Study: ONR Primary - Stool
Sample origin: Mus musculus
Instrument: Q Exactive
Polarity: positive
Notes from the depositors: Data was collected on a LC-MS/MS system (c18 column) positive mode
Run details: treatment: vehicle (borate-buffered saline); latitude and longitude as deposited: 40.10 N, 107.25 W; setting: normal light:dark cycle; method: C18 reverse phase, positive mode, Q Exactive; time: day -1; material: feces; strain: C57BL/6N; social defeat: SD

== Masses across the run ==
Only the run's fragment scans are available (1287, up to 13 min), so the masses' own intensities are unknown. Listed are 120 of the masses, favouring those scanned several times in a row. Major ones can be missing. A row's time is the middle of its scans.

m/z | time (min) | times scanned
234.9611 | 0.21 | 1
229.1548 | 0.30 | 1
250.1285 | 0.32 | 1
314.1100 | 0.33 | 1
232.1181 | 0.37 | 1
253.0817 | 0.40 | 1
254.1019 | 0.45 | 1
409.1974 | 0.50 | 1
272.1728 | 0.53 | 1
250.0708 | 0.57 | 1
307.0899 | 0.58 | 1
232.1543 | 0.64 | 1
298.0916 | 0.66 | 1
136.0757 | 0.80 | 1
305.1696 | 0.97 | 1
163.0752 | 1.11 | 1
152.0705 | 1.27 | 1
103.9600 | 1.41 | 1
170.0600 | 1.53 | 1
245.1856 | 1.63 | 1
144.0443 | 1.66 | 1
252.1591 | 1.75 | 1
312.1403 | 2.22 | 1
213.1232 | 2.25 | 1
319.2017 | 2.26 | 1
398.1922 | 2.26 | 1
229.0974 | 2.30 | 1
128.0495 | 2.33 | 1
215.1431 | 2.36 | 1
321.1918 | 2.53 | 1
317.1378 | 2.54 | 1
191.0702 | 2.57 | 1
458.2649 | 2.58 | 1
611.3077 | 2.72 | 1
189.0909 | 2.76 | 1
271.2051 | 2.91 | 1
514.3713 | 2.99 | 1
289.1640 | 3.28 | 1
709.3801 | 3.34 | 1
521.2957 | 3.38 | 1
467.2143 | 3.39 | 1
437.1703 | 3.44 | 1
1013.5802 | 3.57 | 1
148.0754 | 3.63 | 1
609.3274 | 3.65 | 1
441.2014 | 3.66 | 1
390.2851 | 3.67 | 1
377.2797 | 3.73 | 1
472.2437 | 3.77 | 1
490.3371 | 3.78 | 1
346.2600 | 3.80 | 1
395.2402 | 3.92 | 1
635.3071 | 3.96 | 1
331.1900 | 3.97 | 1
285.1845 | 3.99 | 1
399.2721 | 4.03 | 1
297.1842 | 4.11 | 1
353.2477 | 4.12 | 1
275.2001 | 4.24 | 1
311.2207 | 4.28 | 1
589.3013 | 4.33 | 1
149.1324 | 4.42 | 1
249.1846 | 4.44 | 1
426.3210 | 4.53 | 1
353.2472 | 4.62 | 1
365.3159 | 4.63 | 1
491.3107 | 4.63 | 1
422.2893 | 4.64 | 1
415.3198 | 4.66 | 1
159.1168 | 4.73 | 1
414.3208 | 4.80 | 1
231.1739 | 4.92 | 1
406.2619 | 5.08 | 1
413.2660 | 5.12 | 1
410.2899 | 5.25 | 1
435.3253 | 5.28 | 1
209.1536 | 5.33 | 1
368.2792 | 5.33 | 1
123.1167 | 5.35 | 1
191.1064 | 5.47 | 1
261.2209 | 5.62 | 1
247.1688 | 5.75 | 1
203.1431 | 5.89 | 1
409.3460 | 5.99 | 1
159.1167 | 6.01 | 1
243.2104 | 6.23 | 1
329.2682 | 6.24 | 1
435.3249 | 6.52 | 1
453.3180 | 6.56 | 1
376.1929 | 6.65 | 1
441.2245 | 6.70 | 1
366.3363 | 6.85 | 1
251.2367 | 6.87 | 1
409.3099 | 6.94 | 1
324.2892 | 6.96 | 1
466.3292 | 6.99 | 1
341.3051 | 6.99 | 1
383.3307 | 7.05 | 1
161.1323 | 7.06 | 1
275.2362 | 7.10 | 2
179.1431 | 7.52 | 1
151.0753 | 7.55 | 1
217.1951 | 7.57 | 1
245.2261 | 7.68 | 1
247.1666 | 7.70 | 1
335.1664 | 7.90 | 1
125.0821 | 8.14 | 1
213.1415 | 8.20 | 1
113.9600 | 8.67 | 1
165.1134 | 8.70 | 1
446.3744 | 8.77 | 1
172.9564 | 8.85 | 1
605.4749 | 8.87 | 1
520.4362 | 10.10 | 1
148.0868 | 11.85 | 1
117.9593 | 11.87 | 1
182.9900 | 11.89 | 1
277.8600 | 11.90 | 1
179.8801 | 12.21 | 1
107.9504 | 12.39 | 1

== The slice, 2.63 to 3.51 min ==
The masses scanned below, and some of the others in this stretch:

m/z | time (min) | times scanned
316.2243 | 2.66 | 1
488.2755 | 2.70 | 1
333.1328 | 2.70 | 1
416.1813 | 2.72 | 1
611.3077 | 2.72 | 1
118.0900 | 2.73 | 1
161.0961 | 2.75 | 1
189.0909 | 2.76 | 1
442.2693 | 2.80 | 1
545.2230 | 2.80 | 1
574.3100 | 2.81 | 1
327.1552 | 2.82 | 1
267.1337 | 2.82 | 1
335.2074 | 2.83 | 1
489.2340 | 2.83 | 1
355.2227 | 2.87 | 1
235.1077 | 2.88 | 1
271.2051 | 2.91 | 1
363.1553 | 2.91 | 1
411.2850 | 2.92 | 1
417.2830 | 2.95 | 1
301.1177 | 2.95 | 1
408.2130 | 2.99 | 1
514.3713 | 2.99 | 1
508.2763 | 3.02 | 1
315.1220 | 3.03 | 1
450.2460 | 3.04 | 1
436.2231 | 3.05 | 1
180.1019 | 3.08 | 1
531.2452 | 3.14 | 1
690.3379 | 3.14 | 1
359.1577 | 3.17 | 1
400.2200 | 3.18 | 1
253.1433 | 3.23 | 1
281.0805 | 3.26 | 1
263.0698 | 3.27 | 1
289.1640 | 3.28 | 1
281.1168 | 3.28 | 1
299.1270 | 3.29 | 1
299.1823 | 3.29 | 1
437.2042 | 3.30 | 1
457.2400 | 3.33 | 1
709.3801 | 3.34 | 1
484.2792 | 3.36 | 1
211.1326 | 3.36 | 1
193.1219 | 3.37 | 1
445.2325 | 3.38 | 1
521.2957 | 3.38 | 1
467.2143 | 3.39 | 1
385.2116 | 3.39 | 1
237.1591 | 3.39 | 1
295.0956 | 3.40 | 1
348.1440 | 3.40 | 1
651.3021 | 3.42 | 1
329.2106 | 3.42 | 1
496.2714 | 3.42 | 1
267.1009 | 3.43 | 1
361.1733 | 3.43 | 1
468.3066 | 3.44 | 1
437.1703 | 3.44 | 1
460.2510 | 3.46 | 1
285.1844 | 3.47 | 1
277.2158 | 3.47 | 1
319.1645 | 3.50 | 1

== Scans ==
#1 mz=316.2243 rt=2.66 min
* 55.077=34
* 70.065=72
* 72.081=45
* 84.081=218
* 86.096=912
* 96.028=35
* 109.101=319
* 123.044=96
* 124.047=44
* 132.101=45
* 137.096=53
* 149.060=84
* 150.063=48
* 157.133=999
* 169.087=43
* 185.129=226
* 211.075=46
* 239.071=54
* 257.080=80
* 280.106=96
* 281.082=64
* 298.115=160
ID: Ion C15H30N3O4+, likely [M+H]+ of C15H29N3O4; structure open.
Chance of each structure for C15H29N3O4 [M+H]+:
- 13% Leu-Ala-Leu, CC(C)CC(N)C(=O)NC(C)C(=O)NC(CC(C)C)C(=O)O
- 87% not listed
Peaks:
- m/z 185.129 C9H17N2O2+
- m/z 169.087 C9H13O3+
- m/z 157.133 C8H17N2O+
- m/z 149.060 C9H9O2+
- m/z 137.096 C9H13O+
- m/z 132.101 C6H14NO2+
- m/z 123.044 C7H7O2+
- m/z 109.101 C8H13+
- m/z 86.096 C5H12N+
- m/z 84.081 C5H10N+
- m/z 72.081 C4H10N+
- m/z 70.065 C4H8N+

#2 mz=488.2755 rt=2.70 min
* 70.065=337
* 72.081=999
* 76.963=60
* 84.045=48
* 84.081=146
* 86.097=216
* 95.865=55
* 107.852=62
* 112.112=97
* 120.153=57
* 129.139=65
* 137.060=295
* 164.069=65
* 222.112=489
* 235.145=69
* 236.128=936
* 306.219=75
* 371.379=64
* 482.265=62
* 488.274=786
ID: Composition C26H38N3O6+; not identified further. Likely class: Phenols.
Peaks:
- m/z 488.274 C26H38N3O6+ (precursor)
- m/z 236.128 C13H18NO3+
- m/z 222.112 C12H16NO3+
- m/z 137.060 C8H9O2+
- m/z 129.139 C7H17N2+
- m/z 112.112 C7H14N+
- m/z 86.097 C5H12N+
- m/z 84.081 C5H10N+
- m/z 84.045 C4H6NO+
- m/z 72.081 C4H10N+
- m/z 70.065 C4H8N+

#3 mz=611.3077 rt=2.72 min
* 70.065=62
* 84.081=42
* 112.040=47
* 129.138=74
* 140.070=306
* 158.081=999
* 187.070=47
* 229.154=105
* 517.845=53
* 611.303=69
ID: By mass alone: 158.081 C7H12NO3+, 140.070 C7H10NO2+, 129.138 C7H17N2+, 70.065 C4H8N+. No confident formula. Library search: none.

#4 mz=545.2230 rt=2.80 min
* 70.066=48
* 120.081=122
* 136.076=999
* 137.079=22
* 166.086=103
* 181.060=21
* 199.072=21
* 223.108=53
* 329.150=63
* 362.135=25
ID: Ion C26H33N4O9+, likely [M+H]+ of C26H32N4O9; structure open.
Chance of each structure for C26H32N4O9 [M+H]+:
- 19% NC(CCC(=O)O)C(=O)NC(CO)C(=O)NC(Cc1ccc(O)cc1)C(=O)NC(Cc1ccccc1)C(=O)O (in silico)
- 81% not listed
Peaks:
- m/z 329.150 C18H21N2O4+
- m/z 223.108 C11H15N2O3+
- m/z 166.086 C9H12NO2+
- m/z 136.076 C8H10NO+
- m/z 120.081 C8H10N+
- m/z 70.066 C4H8N+

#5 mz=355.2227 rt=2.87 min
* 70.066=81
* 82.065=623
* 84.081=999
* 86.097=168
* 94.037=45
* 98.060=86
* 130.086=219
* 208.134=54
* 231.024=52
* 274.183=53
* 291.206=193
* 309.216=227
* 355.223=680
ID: Formula C18H30N2O5 ([M+H]+), rings plus double bonds: 5. No structure assigned.
Peaks:
- m/z 355.223 C18H31N2O5+ (precursor)
- m/z 309.216 C17H29N2O3+
- m/z 291.206 C17H27N2O2+
- m/z 208.134 C12H18NO2+
- m/z 130.086 C6H12NO2+
- m/z 98.060 C5H8NO+
- m/z 86.097 C5H12N+
- m/z 84.081 C5H10N+
- m/z 82.065 C5H8N+
- m/z 70.066 C4H8N+

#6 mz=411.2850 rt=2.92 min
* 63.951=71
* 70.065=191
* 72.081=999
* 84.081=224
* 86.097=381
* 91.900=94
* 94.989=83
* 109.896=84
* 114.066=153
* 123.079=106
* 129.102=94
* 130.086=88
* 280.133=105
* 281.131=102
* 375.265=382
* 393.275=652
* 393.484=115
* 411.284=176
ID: Composition C22H39N2O5+; not identified further.
Peaks:
- m/z 411.284 C22H39N2O5+ (precursor)
- m/z 393.275 C22H37N2O4+
- m/z 375.265 C22H35N2O3+
- m/z 130.086 C6H12NO2+
- m/z 129.102 C6H13N2O+
- m/z 86.097 C5H12N+
- m/z 84.081 C5H10N+
- m/z 72.081 C4H10N+
- m/z 70.065 C4H8N+

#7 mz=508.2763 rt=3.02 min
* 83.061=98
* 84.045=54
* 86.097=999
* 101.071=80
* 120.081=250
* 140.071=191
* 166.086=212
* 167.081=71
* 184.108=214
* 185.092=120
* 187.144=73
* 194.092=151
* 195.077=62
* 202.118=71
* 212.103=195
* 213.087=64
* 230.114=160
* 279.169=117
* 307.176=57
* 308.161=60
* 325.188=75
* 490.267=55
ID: Ion C24H38N5O7+, likely [M+H]+ of C24H37N5O7; structure open. Likely class: Polypeptides.
Chance of each structure for C24H37N5O7 [M+H]+:
- 18% CC(C)CC(NC(=O)C(NC(=O)C(N)CCC(N)=O)C(C)O)C(=O)NC(Cc1ccccc1)C(=O)O (in silico)
- 82% not listed
Peaks:
- m/z 490.267 C24H36N5O6+
- m/z 308.161 C15H22N3O4+
- m/z 279.169 C15H23N2O3+
- m/z 230.114 C9H16N3O4+
- m/z 213.087 C9H13N2O4+
- m/z 212.103 C9H14N3O3+
- m/z 202.118 C8H16N3O3+
- m/z 195.077 C9H11N2O3+
- m/z 194.092 C9H12N3O2+
- m/z 187.144 C9H19N2O2+
- m/z 185.092 C8H13N2O3+
- m/z 184.108 C8H14N3O2+
- m/z 167.081 C8H11N2O2+
- m/z 166.086 C9H12NO2+
- m/z 140.071 C7H10NO2+
- m/z 120.081 C8H10N+
- m/z 101.071 C4H9N2O+
- m/z 86.097 C5H12N+
- m/z 84.045 C4H6NO+
- m/z 83.061 C4H7N2+

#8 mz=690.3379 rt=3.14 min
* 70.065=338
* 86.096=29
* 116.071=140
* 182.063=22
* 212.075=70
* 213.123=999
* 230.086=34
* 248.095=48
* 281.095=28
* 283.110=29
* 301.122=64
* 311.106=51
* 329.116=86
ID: Composition C30H52N5O11S+; not identified further.
Peaks:
- m/z 248.095 C10H18NO4S+
- m/z 213.123 C10H17N2O3+
- m/z 212.075 C10H14NO2S+
- m/z 116.071 C5H10NO2+
- m/z 70.065 C4H8N+

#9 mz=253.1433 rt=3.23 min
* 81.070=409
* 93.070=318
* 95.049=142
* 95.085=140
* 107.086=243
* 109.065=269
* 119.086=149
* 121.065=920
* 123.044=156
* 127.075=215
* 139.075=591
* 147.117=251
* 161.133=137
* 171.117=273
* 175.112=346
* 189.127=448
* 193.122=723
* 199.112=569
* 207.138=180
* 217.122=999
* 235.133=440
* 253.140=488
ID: Composition C14H21O4+; not identified further.
Peaks:
- m/z 235.133 C14H19O3+
- m/z 217.122 C14H17O2+
- m/z 207.138 C13H19O2+
- m/z 199.112 C14H15O+
- m/z 193.122 C12H17O2+
- m/z 189.127 C13H17O+
- m/z 175.112 C12H15O+
- m/z 171.117 C13H15+
- m/z 161.133 C12H17+
- m/z 147.117 C11H15+
- m/z 139.075 C8H11O2+
- m/z 127.075 C7H11O2+
- m/z 123.044 C7H7O2+
- m/z 121.065 C8H9O+
- m/z 119.086 C9H11+
- m/z 109.065 C7H9O+
- m/z 107.086 C8H11+
- m/z 95.085 C7H11+
- m/z 95.049 C6H7O+
- m/z 93.070 C7H9+
- m/z 81.070 C6H9+

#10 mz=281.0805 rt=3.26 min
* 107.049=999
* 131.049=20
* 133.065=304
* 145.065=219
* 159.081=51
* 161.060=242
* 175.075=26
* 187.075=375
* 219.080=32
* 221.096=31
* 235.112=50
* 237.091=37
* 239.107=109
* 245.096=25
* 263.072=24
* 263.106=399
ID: Composition C17H13O4+; not identified further.
Peaks:
- m/z 161.060 C10H9O2+
- m/z 145.065 C10H9O+
- m/z 133.065 C9H9O+
- m/z 107.049 C7H7O+

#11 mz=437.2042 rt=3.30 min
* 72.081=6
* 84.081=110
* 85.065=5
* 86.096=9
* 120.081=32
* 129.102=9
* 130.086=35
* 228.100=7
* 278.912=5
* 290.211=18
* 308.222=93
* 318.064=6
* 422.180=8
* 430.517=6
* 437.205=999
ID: Ion C23H30N2NaO5+, likely [M+Na]+ of C23H30N2O5; structure open. Likely class: Phenols. Another ion of the same compound would help confirm this.
Peaks:
- m/z 437.205 C23H30N2NaO5+ (precursor)
- m/z 290.211 C18H28NO2+
- m/z 228.100 C12H15NNaO2+
- m/z 130.086 C6H12NO2+
- m/z 129.102 C6H13N2O+
- m/z 120.081 C8H10N+
- m/z 86.096 C5H12N+
- m/z 85.065 C5H9O+
- m/z 84.081 C5H10N+
- m/z 72.081 C4H10N+

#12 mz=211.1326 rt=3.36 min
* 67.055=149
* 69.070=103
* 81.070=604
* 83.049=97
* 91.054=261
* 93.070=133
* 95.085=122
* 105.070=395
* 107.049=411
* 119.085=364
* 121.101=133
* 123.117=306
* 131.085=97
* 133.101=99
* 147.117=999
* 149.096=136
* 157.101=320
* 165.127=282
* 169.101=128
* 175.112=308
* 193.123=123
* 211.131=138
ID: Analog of FA 12:2;O2; mass difference -18.0106, -H2O. 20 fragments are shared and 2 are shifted. Ion formula C12H19O3+. The link is tentative.
Peaks:
- m/z 211.131 C12H19O3+ (precursor)
- m/z 193.123 C12H17O2+
- m/z 175.112 C12H15O+
- m/z 165.127 C11H17O+
- m/z 157.101 C12H13+
- m/z 147.117 C11H15+
- m/z 133.101 C10H13+
- m/z 123.117 C9H15+
- m/z 121.101 C9H13+
- m/z 119.085 C9H11+
- m/z 105.070 C8H9+
- m/z 95.085 C7H11+
- m/z 93.070 C7H9+
- m/z 91.054 C7H7+
- m/z 83.049 C5H7O+
- m/z 81.070 C6H9+
- m/z 69.070 C5H9+
- m/z 67.055 C5H7+

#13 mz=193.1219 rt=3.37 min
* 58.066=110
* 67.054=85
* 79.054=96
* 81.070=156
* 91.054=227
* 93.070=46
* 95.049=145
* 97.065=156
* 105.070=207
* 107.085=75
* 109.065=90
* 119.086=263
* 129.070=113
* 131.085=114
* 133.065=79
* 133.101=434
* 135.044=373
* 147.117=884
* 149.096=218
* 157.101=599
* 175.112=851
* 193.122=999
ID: Composition C12H17O2+; not identified further.
Peaks:
- m/z 193.122 C12H17O2+ (precursor)
- m/z 175.112 C12H15O+
- m/z 157.101 C12H13+
- m/z 149.096 C10H13O+
- m/z 147.117 C11H15+
- m/z 135.044 C8H7O2+
- m/z 133.101 C10H13+
- m/z 133.065 C9H9O+
- m/z 131.085 C10H11+
- m/z 129.070 C10H9+
- m/z 119.086 C9H11+
- m/z 109.065 C7H9O+
- m/z 107.085 C8H11+
- m/z 105.070 C8H9+
- m/z 97.065 C6H9O+
- m/z 95.049 C6H7O+
- m/z 93.070 C7H9+
- m/z 91.054 C7H7+
- m/z 81.070 C6H9+
- m/z 79.054 C6H7+
- m/z 67.054 C5H7+

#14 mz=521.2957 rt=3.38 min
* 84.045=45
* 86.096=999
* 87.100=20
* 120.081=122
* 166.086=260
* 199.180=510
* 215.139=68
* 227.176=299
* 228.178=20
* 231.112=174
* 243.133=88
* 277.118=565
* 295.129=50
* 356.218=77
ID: Ion C26H41N4O7+, likely [M+H]+ of C26H40N4O7; structure open.
Chance of each structure for C26H40N4O7 [M+H]+:
- 11% CCC(C)C(N)C(=O)NC(C(=O)NC(CCC(=O)O)C(=O)NC(Cc1ccccc1)C(=O)O)C(C)CC (in silico)
- 4% CCC(C)C(N)C(=O)NC(CC(C)C)C(=O)NC(CCC(=O)O)C(=O)NC(Cc1ccccc1)C(=O)O (in silico)
- 4% CCC(C)C(NC(=O)C(N)CC(C)C)C(=O)NC(CCC(=O)O)C(=O)NC(Cc1ccccc1)C(=O)O (in silico)
- 81% not listed
Peaks:
- m/z 356.218 C17H30N3O5+
- m/z 295.129 C14H19N2O5+
- m/z 277.118 C14H17N2O4+
- m/z 231.112 C13H15N2O2+
- m/z 227.176 C12H23N2O2+
- m/z 215.139 C10H19N2O3+
- m/z 199.180 C11H23N2O+
- m/z 166.086 C9H12NO2+
- m/z 120.081 C8H10N+
- m/z 86.096 C5H12N+
- m/z 84.045 C4H6NO+

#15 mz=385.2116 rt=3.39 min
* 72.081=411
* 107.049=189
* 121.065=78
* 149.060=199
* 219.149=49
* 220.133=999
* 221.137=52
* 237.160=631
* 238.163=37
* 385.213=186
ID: Composition C22H29N2O4+; not identified further.
Peaks:
- m/z 385.213 C22H29N2O4+ (precursor)
- m/z 237.160 C13H21N2O2+
- m/z 220.133 C13H18NO2+
- m/z 219.149 C13H19N2O+
- m/z 149.060 C9H9O2+
- m/z 121.065 C8H9O+
- m/z 107.049 C7H7O+
- m/z 72.081 C4H10N+

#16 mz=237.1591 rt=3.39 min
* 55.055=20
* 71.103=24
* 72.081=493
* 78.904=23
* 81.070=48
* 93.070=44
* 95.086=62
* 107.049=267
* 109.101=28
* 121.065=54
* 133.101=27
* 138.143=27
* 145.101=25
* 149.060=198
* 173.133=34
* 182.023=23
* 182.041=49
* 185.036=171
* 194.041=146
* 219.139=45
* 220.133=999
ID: Composition C13H21N2O2+; not identified further. Likely class: Benzene and substituted derivatives.
Peaks:
- m/z 220.133 C13H18NO2+
- m/z 149.060 C9H9O2+
- m/z 121.065 C8H9O+
- m/z 107.049 C7H7O+
- m/z 95.086 C7H11+
- m/z 93.070 C7H9+
- m/z 81.070 C6H9+
- m/z 72.081 C4H10N+

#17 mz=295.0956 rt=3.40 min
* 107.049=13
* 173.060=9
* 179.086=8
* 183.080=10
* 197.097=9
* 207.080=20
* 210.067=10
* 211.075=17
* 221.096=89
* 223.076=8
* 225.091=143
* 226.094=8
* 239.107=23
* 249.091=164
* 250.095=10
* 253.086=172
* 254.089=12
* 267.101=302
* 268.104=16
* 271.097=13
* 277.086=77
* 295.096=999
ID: Composition C18H15O4+; not identified further.
Peaks:
- m/z 295.096 C18H15O4+ (precursor)
- m/z 277.086 C18H13O3+
- m/z 267.101 C17H15O3+
- m/z 253.086 C16H13O3+
- m/z 249.091 C17H13O2+
- m/z 239.107 C16H15O2+
- m/z 225.091 C15H13O2+
- m/z 221.096 C16H13O+
- m/z 211.075 C14H11O2+
- m/z 207.080 C15H11O+
- m/z 107.049 C7H7O+

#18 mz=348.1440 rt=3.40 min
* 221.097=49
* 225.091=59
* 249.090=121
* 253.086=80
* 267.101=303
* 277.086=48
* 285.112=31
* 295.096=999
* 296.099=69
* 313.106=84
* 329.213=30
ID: Composition C18H22NO6+; not identified further.
Peaks:
- m/z 313.106 C18H17O5+
- m/z 295.096 C18H15O4+
- m/z 277.086 C18H13O3+
- m/z 267.101 C17H15O3+
- m/z 253.086 C16H13O3+
- m/z 249.090 C17H13O2+
- m/z 225.091 C15H13O2+
- m/z 221.097 C16H13O+

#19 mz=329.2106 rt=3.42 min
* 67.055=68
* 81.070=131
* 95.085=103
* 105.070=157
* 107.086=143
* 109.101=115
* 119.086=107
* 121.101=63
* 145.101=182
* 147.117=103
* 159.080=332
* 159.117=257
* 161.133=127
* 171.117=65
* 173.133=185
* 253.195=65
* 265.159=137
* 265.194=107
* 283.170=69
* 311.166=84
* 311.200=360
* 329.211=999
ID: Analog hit: FA 20:5;O | [M+H-H2O]+ | delta +27.9949 | +CO. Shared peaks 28, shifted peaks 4. That gives C21H29O3+. The scaffold is a hypothesis.
Peaks:
- m/z 329.211 C21H29O3+ (precursor)
- m/z 311.200 C21H27O2+
- m/z 283.170 C19H23O2+
- m/z 265.159 C19H21O+
- m/z 173.133 C13H17+
- m/z 171.117 C13H15+
- m/z 161.133 C12H17+
- m/z 159.117 C12H15+
- m/z 159.080 C11H11O+
- m/z 147.117 C11H15+
- m/z 145.101 C11H13+
- m/z 121.101 C9H13+
- m/z 119.086 C9H11+
- m/z 109.101 C8H13+
- m/z 107.086 C8H11+
- m/z 105.070 C8H9+
- m/z 95.085 C7H11+
- m/z 81.070 C6H9+
- m/z 67.055 C5H7+

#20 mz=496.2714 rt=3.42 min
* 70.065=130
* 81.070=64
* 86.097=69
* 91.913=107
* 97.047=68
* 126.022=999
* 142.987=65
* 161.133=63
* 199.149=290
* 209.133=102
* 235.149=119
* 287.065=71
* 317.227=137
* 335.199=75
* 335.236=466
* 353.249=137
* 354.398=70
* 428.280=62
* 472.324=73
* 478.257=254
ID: Composition C26H42NO6S+; not identified further. Likely class: Steroids and steroid derivatives.
Chance of each structure:
- 8% CC(CCC(=O)NCCS(=O)(=O)O)C1CCC2C3=CCC4CC(O)CCC4(C)C3CC(=O)C21C as [M+H]+ (in silico)
- 5% 7-oxo-taurodeoxycholate, CC(CCC(=O)NCCS(=O)(=O)O)C1CCC2C3C(=O)CC4CC(O)CCC4(C)C3CC(O)C12C as [M+H-H2O]+
- 87% not listed
Peaks:
- m/z 428.280 C26H38NO4+
- m/z 353.249 C24H33O2+
- m/z 335.236 C24H31O+
- m/z 335.199 C23H27O2+
- m/z 317.227 C24H29+
- m/z 235.149 C18H19+
- m/z 209.133 C16H17+
- m/z 199.149 C15H19+
- m/z 161.133 C12H17+
- m/z 126.022 C2H8NO3S+
- m/z 86.097 C5H12N+
- m/z 81.070 C6H9+
- m/z 70.065 C4H8N+

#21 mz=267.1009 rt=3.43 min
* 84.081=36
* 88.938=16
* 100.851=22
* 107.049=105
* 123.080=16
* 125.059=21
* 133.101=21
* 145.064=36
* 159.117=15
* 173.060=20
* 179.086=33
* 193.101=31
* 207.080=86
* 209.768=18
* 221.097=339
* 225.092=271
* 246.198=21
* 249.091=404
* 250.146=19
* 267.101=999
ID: Composition C17H15O3+; not identified further.
Peaks:
- m/z 267.101 C17H15O3+ (precursor)
- m/z 249.091 C17H13O2+
- m/z 225.092 C15H13O2+
- m/z 221.097 C16H13O+
- m/z 207.080 C15H11O+
- m/z 193.101 C15H13+
- m/z 179.086 C14H11+
- m/z 173.060 C11H9O2+
- m/z 145.064 C10H9O+
- m/z 125.059 C7H9O2+
- m/z 107.049 C7H7O+

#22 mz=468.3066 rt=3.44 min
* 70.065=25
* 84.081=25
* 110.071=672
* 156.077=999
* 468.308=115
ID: Composition C24H42N3O6+; not identified further. Likely class: Carboxylic acids and derivatives.
Peaks:
- m/z 468.308 C24H42N3O6+ (precursor)
- m/z 156.077 C6H10N3O2+
- m/z 110.071 C5H8N3+

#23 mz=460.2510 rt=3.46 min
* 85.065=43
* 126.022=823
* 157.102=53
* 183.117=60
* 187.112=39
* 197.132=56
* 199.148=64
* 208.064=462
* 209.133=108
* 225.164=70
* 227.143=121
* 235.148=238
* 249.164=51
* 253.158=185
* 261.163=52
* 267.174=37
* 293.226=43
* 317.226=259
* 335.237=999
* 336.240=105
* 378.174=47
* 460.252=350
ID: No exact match. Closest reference: a known compound, CC(CCC(=O)NCCS(=O)(=O)O)C1CCC2C3C(O)CC4CC(=O)CCC4(C)C3CC(O)C12C ([M+H-2H2O]+ 478.2622), shifted by -18.0106 (-H2O). 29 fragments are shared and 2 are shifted. That gives C26H38NO4S+. The link is tentative.
Peaks:
- m/z 460.252 C26H38NO4S+ (precursor)
- m/z 335.237 C24H31O+
- m/z 317.226 C24H29+
- m/z 293.226 C22H29+
- m/z 267.174 C19H23O+
- m/z 261.163 C20H21+
- m/z 253.158 C18H21O+
- m/z 249.164 C19H21+
- m/z 235.148 C18H19+
- m/z 227.143 C16H19O+
- m/z 225.164 C17H21+
- m/z 209.133 C16H17+
- m/z 208.064 C7H14NO4S+
- m/z 199.148 C15H19+
- m/z 197.132 C15H17+
- m/z 183.117 C14H15+
- m/z 157.102 C12H13+
- m/z 126.022 C2H8NO3S+

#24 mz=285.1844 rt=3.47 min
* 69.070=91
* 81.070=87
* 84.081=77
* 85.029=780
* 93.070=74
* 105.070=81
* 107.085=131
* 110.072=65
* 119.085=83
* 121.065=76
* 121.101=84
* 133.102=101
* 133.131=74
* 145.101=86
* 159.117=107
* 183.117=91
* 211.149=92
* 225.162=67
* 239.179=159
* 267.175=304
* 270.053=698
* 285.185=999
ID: Composition C19H25O2+; not identified further.
Peaks:
- m/z 285.185 C19H25O2+ (precursor)
- m/z 267.175 C19H23O+
- m/z 239.179 C18H23+
- m/z 211.149 C16H19+
- m/z 183.117 C14H15+
- m/z 159.117 C12H15+
- m/z 145.101 C11H13+
- m/z 133.102 C10H13+
- m/z 121.101 C9H13+
- m/z 121.065 C8H9O+
- m/z 119.085 C9H11+
- m/z 107.085 C8H11+
- m/z 105.070 C8H9+
- m/z 93.070 C7H9+
- m/z 85.029 C4H5O2+
- m/z 81.070 C6H9+
- m/z 69.070 C5H9+

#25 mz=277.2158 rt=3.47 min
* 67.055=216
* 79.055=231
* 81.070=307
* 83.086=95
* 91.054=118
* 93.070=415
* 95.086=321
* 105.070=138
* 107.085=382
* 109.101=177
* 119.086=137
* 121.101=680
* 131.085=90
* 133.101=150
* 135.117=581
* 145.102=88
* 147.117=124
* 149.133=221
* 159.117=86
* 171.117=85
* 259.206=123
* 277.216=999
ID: Composition C18H29O2+; not identified further.
Peaks:
- m/z 277.216 C18H29O2+ (precursor)
- m/z 259.206 C18H27O+
- m/z 159.117 C12H15+
- m/z 149.133 C11H17+
- m/z 147.117 C11H15+
- m/z 145.102 C11H13+
- m/z 135.117 C10H15+
- m/z 133.101 C10H13+
- m/z 131.085 C10H11+
- m/z 121.101 C9H13+
- m/z 119.086 C9H11+
- m/z 109.101 C8H13+
- m/z 107.085 C8H11+
- m/z 105.070 C8H9+
- m/z 95.086 C7H11+
- m/z 93.070 C7H9+
- m/z 91.054 C7H7+
- m/z 83.086 C6H11+
- m/z 81.070 C6H9+
- m/z 79.055 C6H7+
- m/z 67.055 C5H7+

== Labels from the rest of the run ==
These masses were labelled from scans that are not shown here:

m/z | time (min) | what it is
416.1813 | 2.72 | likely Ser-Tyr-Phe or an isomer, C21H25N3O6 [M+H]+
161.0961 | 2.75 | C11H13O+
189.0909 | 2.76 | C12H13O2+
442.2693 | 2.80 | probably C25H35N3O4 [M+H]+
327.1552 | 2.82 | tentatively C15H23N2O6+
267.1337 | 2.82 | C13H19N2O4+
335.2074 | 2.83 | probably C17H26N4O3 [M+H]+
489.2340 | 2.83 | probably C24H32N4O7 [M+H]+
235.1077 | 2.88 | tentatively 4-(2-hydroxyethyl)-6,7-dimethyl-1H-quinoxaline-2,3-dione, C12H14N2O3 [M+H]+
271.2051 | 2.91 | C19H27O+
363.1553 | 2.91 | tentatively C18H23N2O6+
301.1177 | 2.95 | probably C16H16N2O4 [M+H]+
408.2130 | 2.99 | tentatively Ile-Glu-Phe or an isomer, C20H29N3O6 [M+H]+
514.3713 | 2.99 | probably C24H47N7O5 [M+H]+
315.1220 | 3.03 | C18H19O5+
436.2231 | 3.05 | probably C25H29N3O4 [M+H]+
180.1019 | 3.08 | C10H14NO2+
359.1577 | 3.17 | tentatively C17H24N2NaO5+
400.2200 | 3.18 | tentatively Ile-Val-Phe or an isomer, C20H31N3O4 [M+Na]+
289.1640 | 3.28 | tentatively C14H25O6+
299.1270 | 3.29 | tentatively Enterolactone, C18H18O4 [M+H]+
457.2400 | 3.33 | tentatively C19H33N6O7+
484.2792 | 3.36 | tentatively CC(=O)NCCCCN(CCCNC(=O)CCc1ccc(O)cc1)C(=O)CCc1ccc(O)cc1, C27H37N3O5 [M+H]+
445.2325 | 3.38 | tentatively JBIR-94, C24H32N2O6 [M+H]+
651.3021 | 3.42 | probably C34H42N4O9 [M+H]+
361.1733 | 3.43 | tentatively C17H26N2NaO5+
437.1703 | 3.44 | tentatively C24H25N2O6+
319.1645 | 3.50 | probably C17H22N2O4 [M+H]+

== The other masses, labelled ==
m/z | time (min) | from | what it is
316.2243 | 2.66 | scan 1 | probably C15H29N3O4 [M+H]+
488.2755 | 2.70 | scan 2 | C26H38N3O6+
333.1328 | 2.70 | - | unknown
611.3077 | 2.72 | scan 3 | unknown
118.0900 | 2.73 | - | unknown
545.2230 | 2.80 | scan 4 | probably C26H32N4O9 [M+H]+
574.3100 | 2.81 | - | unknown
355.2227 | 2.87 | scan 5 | probably C18H30N2O5 [M+H]+
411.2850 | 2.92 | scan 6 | C22H39N2O5+
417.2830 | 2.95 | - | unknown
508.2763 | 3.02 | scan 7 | probably C24H37N5O7 [M+H]+
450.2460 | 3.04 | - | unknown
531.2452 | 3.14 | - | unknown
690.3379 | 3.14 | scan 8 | C30H52N5O11S+
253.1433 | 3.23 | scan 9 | C14H21O4+
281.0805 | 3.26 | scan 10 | C17H13O4+
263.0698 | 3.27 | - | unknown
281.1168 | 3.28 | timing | probably [M+H-H2O]+ of the molecule that gives 299.1270 (tentatively Enterolactone)
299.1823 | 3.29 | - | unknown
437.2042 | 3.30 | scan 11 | probably C23H30N2O5 [M+Na]+
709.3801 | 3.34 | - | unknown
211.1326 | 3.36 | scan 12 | C12H19O3+
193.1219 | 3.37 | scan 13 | C12H17O2+
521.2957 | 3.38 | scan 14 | probably C26H40N4O7 [M+H]+
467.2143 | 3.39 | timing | probably [M+Na]+ of the molecule that gives 445.2325 (tentatively JBIR-94)
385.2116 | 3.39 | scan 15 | C22H29N2O4+
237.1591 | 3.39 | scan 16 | C13H21N2O2+
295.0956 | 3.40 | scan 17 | C18H15O4+
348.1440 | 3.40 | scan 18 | C18H22NO6+
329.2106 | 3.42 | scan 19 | C21H29O3+
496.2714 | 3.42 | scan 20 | C26H42NO6S+
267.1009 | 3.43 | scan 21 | C17H15O3+
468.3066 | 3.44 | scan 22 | C24H42N3O6+
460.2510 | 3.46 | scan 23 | C26H38NO4S+
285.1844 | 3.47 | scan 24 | C19H25O2+
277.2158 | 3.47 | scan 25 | C18H29O2+

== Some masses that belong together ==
- At 3.29 min, 2 masses probably come from one molecule, tentatively Enterolactone (C18H18O4): 299.1270 [M+H]+ and 281.1168 [M+H-H2O]+.
- At 3.38 min, 2 masses probably come from one molecule, tentatively JBIR-94 (C24H32N2O6): 445.2325 [M+H]+ and 467.2143 [M+Na]+.